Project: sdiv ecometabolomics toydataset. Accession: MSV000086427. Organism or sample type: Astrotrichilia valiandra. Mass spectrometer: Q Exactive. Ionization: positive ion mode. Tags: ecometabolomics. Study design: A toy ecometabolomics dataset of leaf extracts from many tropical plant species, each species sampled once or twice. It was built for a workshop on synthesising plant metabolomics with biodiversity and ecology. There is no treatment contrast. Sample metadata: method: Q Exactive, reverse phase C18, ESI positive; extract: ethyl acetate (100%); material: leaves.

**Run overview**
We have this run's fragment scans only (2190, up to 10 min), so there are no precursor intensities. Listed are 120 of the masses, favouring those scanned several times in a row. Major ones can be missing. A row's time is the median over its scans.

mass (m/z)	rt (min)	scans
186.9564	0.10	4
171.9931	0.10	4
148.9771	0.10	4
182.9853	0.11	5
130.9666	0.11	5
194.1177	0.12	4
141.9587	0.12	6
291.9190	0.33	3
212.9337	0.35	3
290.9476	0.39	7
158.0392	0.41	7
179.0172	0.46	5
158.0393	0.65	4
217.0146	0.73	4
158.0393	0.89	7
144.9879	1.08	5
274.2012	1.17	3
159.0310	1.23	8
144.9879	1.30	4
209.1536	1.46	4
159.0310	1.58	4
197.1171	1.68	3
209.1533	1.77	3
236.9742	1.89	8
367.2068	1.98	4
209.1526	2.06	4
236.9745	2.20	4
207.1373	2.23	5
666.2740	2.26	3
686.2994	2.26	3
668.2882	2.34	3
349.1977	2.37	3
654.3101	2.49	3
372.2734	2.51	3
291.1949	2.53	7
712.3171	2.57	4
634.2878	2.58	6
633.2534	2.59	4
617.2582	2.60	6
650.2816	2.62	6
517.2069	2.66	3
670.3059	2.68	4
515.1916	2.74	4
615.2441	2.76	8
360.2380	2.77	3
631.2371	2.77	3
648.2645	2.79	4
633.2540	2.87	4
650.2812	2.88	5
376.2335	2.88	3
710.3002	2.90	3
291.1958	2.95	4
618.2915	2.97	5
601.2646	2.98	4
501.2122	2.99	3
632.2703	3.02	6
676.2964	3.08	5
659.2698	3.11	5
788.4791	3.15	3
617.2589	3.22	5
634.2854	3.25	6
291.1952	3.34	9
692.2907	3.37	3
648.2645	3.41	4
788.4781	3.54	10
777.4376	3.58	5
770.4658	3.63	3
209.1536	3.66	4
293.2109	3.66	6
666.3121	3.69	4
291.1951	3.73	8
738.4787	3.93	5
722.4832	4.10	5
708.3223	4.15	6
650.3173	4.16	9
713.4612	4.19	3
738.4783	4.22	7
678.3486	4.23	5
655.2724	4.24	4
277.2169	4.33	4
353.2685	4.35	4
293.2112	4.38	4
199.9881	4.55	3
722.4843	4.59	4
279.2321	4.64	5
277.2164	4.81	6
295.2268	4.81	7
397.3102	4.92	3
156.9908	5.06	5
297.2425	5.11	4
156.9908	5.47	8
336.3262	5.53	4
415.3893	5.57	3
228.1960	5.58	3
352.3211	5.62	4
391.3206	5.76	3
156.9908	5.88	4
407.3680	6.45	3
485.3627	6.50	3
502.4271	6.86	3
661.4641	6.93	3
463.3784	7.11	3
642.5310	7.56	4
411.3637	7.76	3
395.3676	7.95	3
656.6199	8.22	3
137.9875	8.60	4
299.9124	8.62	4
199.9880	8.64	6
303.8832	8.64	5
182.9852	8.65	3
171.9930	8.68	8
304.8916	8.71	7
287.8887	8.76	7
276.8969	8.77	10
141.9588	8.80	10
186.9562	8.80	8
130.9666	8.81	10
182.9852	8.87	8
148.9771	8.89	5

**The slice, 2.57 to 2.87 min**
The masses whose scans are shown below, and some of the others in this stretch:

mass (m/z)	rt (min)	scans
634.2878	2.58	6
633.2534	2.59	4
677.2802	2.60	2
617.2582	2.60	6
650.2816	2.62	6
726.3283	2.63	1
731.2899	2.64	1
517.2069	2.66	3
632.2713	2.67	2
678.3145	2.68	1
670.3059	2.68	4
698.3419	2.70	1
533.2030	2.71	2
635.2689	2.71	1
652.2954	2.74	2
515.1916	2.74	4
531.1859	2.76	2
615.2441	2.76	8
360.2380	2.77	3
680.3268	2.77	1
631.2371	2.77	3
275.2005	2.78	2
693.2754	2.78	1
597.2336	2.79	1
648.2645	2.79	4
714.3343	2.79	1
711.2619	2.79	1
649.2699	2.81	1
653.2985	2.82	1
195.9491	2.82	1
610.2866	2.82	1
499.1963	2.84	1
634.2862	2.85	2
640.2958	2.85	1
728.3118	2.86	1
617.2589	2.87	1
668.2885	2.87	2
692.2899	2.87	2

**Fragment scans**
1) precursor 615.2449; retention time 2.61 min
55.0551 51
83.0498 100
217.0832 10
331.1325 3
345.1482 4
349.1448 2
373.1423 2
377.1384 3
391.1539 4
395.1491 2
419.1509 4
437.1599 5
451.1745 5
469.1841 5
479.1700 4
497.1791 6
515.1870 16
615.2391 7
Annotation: Composition C32H39O12+; not identified further. (p = 0.95).
Annotated peaks:
55.0551 = C4H7+
83.0498 = C5H7O+
345.1482 = C23H21O3+
391.1539 = C24H23O5+
437.1599 = C25H25O7+
479.1700 = C27H27O8+
615.2391 = C32H39O12+ precursor

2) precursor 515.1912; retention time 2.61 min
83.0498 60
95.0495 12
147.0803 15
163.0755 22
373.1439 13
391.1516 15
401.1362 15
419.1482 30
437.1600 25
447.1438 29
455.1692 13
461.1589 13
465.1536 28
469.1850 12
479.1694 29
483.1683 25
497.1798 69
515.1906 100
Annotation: Composition C27H31O10+; not identified further. (p = 0.96).
Annotated peaks:
83.0498 = C5H7O+
95.0495 = C6H7O+
147.0803 = C10H11O+
163.0755 = C10H11O2+
373.1439 = C24H21O4+
437.1600 = C25H25O7+
447.1438 = C26H23O7+
461.1589 = C27H25O7+
483.1683 = C26H27O9+
515.1906 = C27H31O10+ precursor

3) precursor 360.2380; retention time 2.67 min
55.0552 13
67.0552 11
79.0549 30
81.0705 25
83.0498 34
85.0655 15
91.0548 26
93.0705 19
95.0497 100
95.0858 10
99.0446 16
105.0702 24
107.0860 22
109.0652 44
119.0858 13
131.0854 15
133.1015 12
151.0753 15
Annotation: C18H34NO6+; most likely C18H30O6 as [M+NH4]+. No structure assigned. (p = 0.98).
Annotated peaks:
55.0552 = C4H7+
67.0552 = C5H7+
79.0549 = C6H7+
81.0705 = C6H9+
83.0498 = C5H7O+
85.0655 = C5H9O+
91.0548 = C7H7+
93.0705 = C7H9+
95.0497 = C6H7O+
95.0858 = C7H11+
99.0446 = C5H7O2+
105.0702 = C8H9+
107.0860 = C8H11+
109.0652 = C7H9O+
119.0858 = C9H11+
131.0854 = C10H11+
133.1015 = C10H13+
151.0753 = C9H11O2+

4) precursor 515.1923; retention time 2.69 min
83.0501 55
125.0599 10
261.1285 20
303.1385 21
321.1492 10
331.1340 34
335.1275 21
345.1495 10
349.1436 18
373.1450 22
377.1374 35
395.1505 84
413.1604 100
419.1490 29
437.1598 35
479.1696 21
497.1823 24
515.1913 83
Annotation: Ion formula probably C27H31O10+. (p = 0.80).
Annotated peaks:
83.0501 = C5H7O+
125.0599 = C7H9O2+
261.1285 = C19H17O+
303.1385 = C21H19O2+
321.1492 = C21H21O3+
331.1340 = C22H19O3+
335.1275 = C21H19O4+
345.1495 = C23H21O3+
349.1436 = C22H21O4+
373.1450 = C24H21O4+
395.1505 = C23H23O6+
413.1604 = C23H25O7+
419.1490 = C25H23O6+
437.1598 = C25H25O7+
479.1696 = C27H27O8+
497.1823 = C27H29O9+
515.1913 = C27H31O10+ precursor

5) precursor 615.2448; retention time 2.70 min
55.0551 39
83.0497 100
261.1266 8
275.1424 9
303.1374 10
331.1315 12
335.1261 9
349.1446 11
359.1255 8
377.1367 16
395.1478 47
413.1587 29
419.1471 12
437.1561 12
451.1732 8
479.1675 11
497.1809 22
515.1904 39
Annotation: Small ions: 83.0497 C5H7O+, 55.0551 C4H7+. No confident formula. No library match.

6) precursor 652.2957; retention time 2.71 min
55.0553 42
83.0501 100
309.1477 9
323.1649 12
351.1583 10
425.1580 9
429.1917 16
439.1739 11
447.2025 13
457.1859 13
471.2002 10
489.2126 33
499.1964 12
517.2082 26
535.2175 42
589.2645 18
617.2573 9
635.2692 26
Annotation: Ion formula probably C32H46NO13+. (p = 0.76).
Annotated peaks:
55.0553 = C4H7+
83.0501 = C5H7O+
323.1649 = C21H23O3+
429.1917 = C24H29O7+
447.2025 = C24H31O8+
457.1859 = C25H29O8+
489.2126 = C26H33O9+
517.2082 = C27H33O10+
535.2175 = C27H35O11+
589.2645 = C31H41O11+
635.2692 = C32H43O13+

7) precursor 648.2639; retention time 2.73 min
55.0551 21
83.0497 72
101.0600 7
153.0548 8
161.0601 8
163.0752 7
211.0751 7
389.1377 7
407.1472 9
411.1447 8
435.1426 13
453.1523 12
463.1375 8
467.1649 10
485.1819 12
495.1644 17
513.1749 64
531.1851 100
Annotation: C32H42NO13+; most likely C32H38O13 as [M+NH4]+. No structure assigned. (p = 0.93).
Annotated peaks:
55.0551 = C4H7+
83.0497 = C5H7O+
101.0600 = C5H9O2+
153.0548 = C8H9O3+
161.0601 = C10H9O2+
163.0752 = C10H11O2+
411.1447 = C23H23O7+
485.1819 = C26H29O9+
513.1749 = C27H29O10+

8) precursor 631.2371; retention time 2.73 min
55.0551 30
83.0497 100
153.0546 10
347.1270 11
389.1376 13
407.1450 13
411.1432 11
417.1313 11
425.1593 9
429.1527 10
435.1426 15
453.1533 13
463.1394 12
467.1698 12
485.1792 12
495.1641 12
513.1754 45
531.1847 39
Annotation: Elutes with scan 7, and the two masses fit one molecule, C32H38O13, as [M+NH4]+ there and [M+H]+ here. So this ion is probably C32H39O13+.
Annotated peaks:
55.0551 = C4H7+
83.0497 = C5H7O+
153.0546 = C8H9O3+
425.1593 = C24H25O7+
467.1698 = C26H27O8+
513.1754 = C27H29O10+

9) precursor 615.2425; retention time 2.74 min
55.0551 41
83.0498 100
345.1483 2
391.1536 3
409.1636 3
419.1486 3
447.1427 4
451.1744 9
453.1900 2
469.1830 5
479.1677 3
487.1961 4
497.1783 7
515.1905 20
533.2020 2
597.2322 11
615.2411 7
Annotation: Composition C32H39O12+; not identified further. (p = 0.95).
Annotated peaks:
55.0551 = C4H7+
83.0498 = C5H7O+
487.1961 = C26H31O9+
615.2411 = C32H39O12+ precursor

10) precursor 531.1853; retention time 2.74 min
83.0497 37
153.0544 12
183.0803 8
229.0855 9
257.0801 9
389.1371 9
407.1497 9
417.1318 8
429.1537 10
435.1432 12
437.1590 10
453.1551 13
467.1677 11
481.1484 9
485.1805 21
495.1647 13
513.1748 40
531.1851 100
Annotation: C27H31O11+; most likely C27H30O11 as [M+H]+. No structure assigned. (p = 0.79).
Annotated peaks:
83.0497 = C5H7O+
153.0544 = C8H9O3+
183.0803 = C13H11O+
407.1497 = C24H23O6+
437.1590 = C25H25O7+
453.1551 = C25H25O8+
485.1805 = C26H29O9+
495.1647 = C27H27O9+
531.1851 = C27H31O11+ precursor

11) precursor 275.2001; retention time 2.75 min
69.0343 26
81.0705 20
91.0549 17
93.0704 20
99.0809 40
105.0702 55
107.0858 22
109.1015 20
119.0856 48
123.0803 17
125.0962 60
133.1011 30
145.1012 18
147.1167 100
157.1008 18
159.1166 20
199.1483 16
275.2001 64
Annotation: Composition C18H27O2+; not identified further. (p = 1.00). Class: Fatty Acyls.
Annotated peaks:
69.0343 = C4H5O+
81.0705 = C6H9+
91.0549 = C7H7+
93.0704 = C7H9+
99.0809 = C6H11O+
105.0702 = C8H9+
107.0858 = C8H11+
109.1015 = C8H13+
119.0856 = C9H11+
123.0803 = C8H11O+
125.0962 = C8H13O+
133.1011 = C10H13+
145.1012 = C11H13+
147.1167 = C11H15+
157.1008 = C12H13+
159.1166 = C12H15+
199.1483 = C15H19+
275.2001 = C18H27O2+ precursor

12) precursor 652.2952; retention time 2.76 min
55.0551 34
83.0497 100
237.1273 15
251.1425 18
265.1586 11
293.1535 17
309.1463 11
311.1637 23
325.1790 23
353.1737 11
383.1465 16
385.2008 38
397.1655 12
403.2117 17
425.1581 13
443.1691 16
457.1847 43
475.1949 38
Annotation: Ion formula probably C32H46NO13+. Another ion of the same compound would help confirm this. (p = 0.79).
Annotated peaks:
55.0551 = C4H7+
83.0497 = C5H7O+
237.1273 = C17H17O+
265.1586 = C19H21O+
293.1535 = C20H21O2+
385.2008 = C23H29O5+
397.1655 = C23H25O6+
403.2117 = C23H31O6+

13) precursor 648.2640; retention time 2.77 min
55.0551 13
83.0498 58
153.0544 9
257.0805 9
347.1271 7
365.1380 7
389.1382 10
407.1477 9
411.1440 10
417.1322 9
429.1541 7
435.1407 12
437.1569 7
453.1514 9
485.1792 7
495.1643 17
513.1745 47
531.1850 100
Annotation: C32H42NO13+; most likely C32H38O13 as [M+NH4]+. No structure assigned.

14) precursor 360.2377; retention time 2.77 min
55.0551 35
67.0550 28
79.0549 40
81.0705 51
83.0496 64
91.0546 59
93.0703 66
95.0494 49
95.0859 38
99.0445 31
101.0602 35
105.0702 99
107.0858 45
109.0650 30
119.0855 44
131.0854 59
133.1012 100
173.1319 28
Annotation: C18H34NO6+; most likely C18H30O6 as [M+NH4]+. No structure assigned. This scan alone may not settle the call. (p = 0.80).
Annotated peaks:
55.0551 = C4H7+
67.0550 = C5H7+
79.0549 = C6H7+
81.0705 = C6H9+
83.0496 = C5H7O+
91.0546 = C7H7+
93.0703 = C7H9+
95.0494 = C6H7O+
95.0859 = C7H11+
99.0445 = C5H7O2+
101.0602 = C5H9O2+
105.0702 = C8H9+
107.0858 = C8H11+
109.0650 = C7H9O+
119.0855 = C9H11+
131.0854 = C10H11+
133.1012 = C10H13+

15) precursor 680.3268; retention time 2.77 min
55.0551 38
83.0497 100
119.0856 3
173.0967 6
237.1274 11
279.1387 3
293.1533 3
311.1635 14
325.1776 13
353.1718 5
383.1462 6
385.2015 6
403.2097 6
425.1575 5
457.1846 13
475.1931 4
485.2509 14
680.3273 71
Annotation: Small ions: 83.0497 C5H7O+, 55.0551 C4H7+. No confident formula. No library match.

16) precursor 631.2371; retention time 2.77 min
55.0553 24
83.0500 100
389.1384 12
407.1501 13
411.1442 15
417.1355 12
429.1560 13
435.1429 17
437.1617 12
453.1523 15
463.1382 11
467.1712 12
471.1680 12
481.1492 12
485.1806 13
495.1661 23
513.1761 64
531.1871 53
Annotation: Appears at about the same time as scan 7, and together they fit one molecule, C32H38O13, as [M+NH4]+ there and [M+H]+ here. Without that clue: Losses from the precursor: C6H10O4 to 485.1806. Small ions: 83.0500 C5H7O+. No confident formula. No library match.

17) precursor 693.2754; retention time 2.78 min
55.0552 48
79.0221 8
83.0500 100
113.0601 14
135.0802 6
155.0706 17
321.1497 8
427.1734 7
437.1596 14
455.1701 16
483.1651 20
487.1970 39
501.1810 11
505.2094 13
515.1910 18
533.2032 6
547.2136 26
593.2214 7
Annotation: Ion formula probably C34H45O15+. (p = 0.55).
Annotated peaks:
55.0552 = C4H7+
83.0500 = C5H7O+
113.0601 = C6H9O2+
135.0802 = C9H11O+
155.0706 = C8H11O3+
321.1497 = C21H21O3+
437.1596 = C25H25O7+
455.1701 = C25H27O8+
483.1651 = C26H27O9+
487.1970 = C26H31O9+
501.1810 = C19H33O15+
505.2094 = C26H33O10+
515.1910 = C27H31O10+
533.2032 = C27H33O11+

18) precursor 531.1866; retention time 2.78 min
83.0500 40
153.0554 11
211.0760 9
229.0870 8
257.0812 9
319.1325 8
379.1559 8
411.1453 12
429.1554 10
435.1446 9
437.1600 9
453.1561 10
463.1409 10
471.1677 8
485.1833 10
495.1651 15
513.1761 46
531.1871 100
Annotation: Composition C27H31O11+; not identified further. (p = 1.00).
Annotated peaks:
83.0500 = C5H7O+
153.0554 = C8H9O3+
211.0760 = C14H11O2+
229.0870 = C14H13O3+
257.0812 = C15H13O4+
319.1325 = C21H19O3+
379.1559 = C23H23O5+
411.1453 = C23H23O7+
429.1554 = C23H25O8+
435.1446 = C25H23O7+
437.1600 = C25H25O7+
453.1561 = C25H25O8+
463.1409 = C26H23O8+
471.1677 = C25H27O9+
485.1833 = C26H29O9+
495.1651 = C27H27O9+
513.1761 = C27H29O10+
531.1871 = C27H31O11+ precursor

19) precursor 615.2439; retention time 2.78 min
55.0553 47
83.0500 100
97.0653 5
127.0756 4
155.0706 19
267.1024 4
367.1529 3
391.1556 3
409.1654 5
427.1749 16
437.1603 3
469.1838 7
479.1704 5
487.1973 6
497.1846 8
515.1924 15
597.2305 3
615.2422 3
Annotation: Composition C32H39O12+; not identified further. (p = 0.95).
Annotated peaks:
55.0553 = C4H7+
83.0500 = C5H7O+
97.0653 = C6H9O+
155.0706 = C8H11O3+
267.1024 = C17H15O3+
409.1654 = C24H25O6+
427.1749 = C24H27O7+
479.1704 = C27H27O8+
487.1973 = C26H31O9+
515.1924 = C27H31O10+
615.2422 = C32H39O12+ precursor

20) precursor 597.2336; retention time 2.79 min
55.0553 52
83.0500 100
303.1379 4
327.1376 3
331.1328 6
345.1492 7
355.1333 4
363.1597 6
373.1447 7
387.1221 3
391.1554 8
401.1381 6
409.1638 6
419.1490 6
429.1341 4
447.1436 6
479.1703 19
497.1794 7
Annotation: C32H37O11+; most likely C32H36O11 as [M+H]+. No structure assigned. (p = 0.80).
Annotated peaks:
55.0553 = C4H7+
83.0500 = C5H7O+
331.1328 = C22H19O3+
345.1492 = C23H21O3+
363.1597 = C23H23O4+
373.1447 = C24H21O4+
391.1554 = C24H23O5+
401.1381 = C25H21O5+
419.1490 = C25H23O6+
447.1436 = C26H23O7+
479.1703 = C27H27O8+

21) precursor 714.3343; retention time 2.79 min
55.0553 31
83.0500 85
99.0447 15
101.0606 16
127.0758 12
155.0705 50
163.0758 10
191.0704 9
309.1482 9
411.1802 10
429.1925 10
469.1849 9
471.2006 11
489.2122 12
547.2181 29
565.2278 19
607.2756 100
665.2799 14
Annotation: Ion formula probably C34H52NO15+. (p = 0.57).
Annotated peaks:
55.0553 = C4H7+
83.0500 = C5H7O+
99.0447 = C5H7O2+
101.0606 = C5H9O2+
127.0758 = C7H11O2+
155.0705 = C8H11O3+
163.0758 = C10H11O2+
191.0704 = C11H11O3+
309.1482 = C20H21O3+
429.1925 = C24H29O7+
489.2122 = C26H33O9+
565.2278 = C28H37O12+
607.2756 = C31H43O12+
665.2799 = C33H45O14+

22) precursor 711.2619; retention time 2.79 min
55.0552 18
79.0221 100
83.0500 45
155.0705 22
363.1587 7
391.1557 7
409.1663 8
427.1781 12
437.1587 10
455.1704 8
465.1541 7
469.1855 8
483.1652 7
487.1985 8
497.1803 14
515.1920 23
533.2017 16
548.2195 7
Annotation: Small ions: 83.0500 C5H7O+. No confident formula. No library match.

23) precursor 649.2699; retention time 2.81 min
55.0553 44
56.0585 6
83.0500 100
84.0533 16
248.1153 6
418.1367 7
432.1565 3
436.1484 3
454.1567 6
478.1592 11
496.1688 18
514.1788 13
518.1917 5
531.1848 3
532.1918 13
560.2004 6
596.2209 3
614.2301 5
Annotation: C32H42NO13+; most likely C32H38O13 as [M+NH4]+. No structure assigned. What was isolated is the M+1 isotope of that ion. (p = 0.84)

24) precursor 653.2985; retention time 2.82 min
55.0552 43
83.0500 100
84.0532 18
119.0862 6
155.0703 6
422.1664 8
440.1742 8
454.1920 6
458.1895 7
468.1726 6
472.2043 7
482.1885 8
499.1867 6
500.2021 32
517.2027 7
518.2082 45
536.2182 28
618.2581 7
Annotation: Small ions: 119.0862 C9H11+, 83.0500 C5H7O+. No confident formula. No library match.

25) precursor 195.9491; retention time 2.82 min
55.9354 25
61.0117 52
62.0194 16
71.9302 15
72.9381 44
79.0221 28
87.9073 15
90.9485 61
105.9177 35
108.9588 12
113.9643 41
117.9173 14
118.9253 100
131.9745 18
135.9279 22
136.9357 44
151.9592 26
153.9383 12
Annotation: Likely inorganic or metal-containing ion. (p = 0.80)

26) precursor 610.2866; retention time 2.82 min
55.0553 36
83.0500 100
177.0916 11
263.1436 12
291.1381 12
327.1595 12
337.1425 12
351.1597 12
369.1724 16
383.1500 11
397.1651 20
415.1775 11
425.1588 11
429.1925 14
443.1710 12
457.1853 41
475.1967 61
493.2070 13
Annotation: Small ions: 83.0500 C5H7O+. No confident formula. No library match.

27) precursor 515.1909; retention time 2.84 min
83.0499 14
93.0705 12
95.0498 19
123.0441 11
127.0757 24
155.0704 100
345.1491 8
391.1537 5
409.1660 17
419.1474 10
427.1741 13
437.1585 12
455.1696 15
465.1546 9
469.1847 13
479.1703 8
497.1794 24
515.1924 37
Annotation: Composition C27H31O10+; not identified further. (p = 0.99).
Annotated peaks:
83.0499 = C5H7O+
93.0705 = C7H9+
95.0498 = C6H7O+
123.0441 = C7H7O2+
127.0757 = C7H11O2+
155.0704 = C8H11O3+
345.1491 = C23H21O3+
391.1537 = C24H23O5+
409.1660 = C24H25O6+
455.1696 = C25H27O8+
465.1546 = C26H25O8+
479.1703 = C27H27O8+
515.1924 = C27H31O10+ precursor

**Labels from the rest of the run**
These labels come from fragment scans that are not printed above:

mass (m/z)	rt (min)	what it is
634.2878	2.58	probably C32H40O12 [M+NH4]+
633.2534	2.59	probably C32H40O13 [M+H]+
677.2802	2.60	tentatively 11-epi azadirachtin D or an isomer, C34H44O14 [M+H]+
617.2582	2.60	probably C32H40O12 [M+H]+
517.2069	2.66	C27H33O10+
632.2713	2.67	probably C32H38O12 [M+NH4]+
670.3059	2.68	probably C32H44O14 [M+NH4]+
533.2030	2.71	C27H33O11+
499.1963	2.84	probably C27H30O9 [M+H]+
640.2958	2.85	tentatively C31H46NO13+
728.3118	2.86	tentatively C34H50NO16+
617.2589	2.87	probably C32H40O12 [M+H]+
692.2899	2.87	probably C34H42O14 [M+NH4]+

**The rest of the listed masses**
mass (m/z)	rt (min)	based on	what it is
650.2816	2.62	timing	probably [M+NH4]+ of the molecule that gives 633.2534 (C32H40O13)
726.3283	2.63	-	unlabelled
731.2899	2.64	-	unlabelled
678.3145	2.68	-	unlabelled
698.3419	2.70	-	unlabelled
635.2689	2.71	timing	probably [M+H-H2O]+ of the molecule that gives 670.3059 (C32H44O14)
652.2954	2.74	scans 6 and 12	tentatively C32H46NO13+
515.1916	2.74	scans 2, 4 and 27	C27H31O10+
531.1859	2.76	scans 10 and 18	probably C27H30O11 [M+H]+
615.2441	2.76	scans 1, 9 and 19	C32H39O12+
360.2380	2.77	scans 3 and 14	probably C18H30O6 [M+NH4]+
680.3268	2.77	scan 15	unlabelled
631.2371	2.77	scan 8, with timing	probably [M+H]+ of the molecule that gives 648.2645 (C32H38O13)
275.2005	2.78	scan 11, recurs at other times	C18H27O2+ (perhaps background, or a peak's tail)
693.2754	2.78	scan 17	tentatively C34H45O15+
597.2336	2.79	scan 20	probably C32H36O11 [M+H]+
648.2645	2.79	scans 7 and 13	probably C32H38O13 [M+NH4]+
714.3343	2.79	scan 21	tentatively C34H52NO15+
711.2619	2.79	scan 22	unlabelled
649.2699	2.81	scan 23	perhaps an isotope peak of C32H42NO13+
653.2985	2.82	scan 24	unlabelled
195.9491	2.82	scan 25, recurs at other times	probably an inorganic or metal-containing ion (perhaps background, or a peak's tail)
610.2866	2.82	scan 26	unlabelled
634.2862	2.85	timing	probably [M+NH4]+ of the molecule that gives 617.2589 (C32H40O12)
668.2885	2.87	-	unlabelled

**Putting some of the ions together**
- At 2.59 min, 2 masses probably come from one molecule, C32H40O13: 633.2534 [M+H]+ and 650.2816 [M+NH4]+.
- At 2.68 min, 2 masses probably come from one molecule, C32H44O14: 670.3059 [M+NH4]+ and 635.2689 [M+H-H2O]+.
- At 2.79 min, 2 masses probably come from one molecule, C32H38O13: 648.2645 [M+NH4]+ and 631.2371 [M+H]+.
- At 2.87 min, 2 masses probably come from one molecule, C32H40O12: 617.2589 [M+H]+ and 634.2862 [M+NH4]+.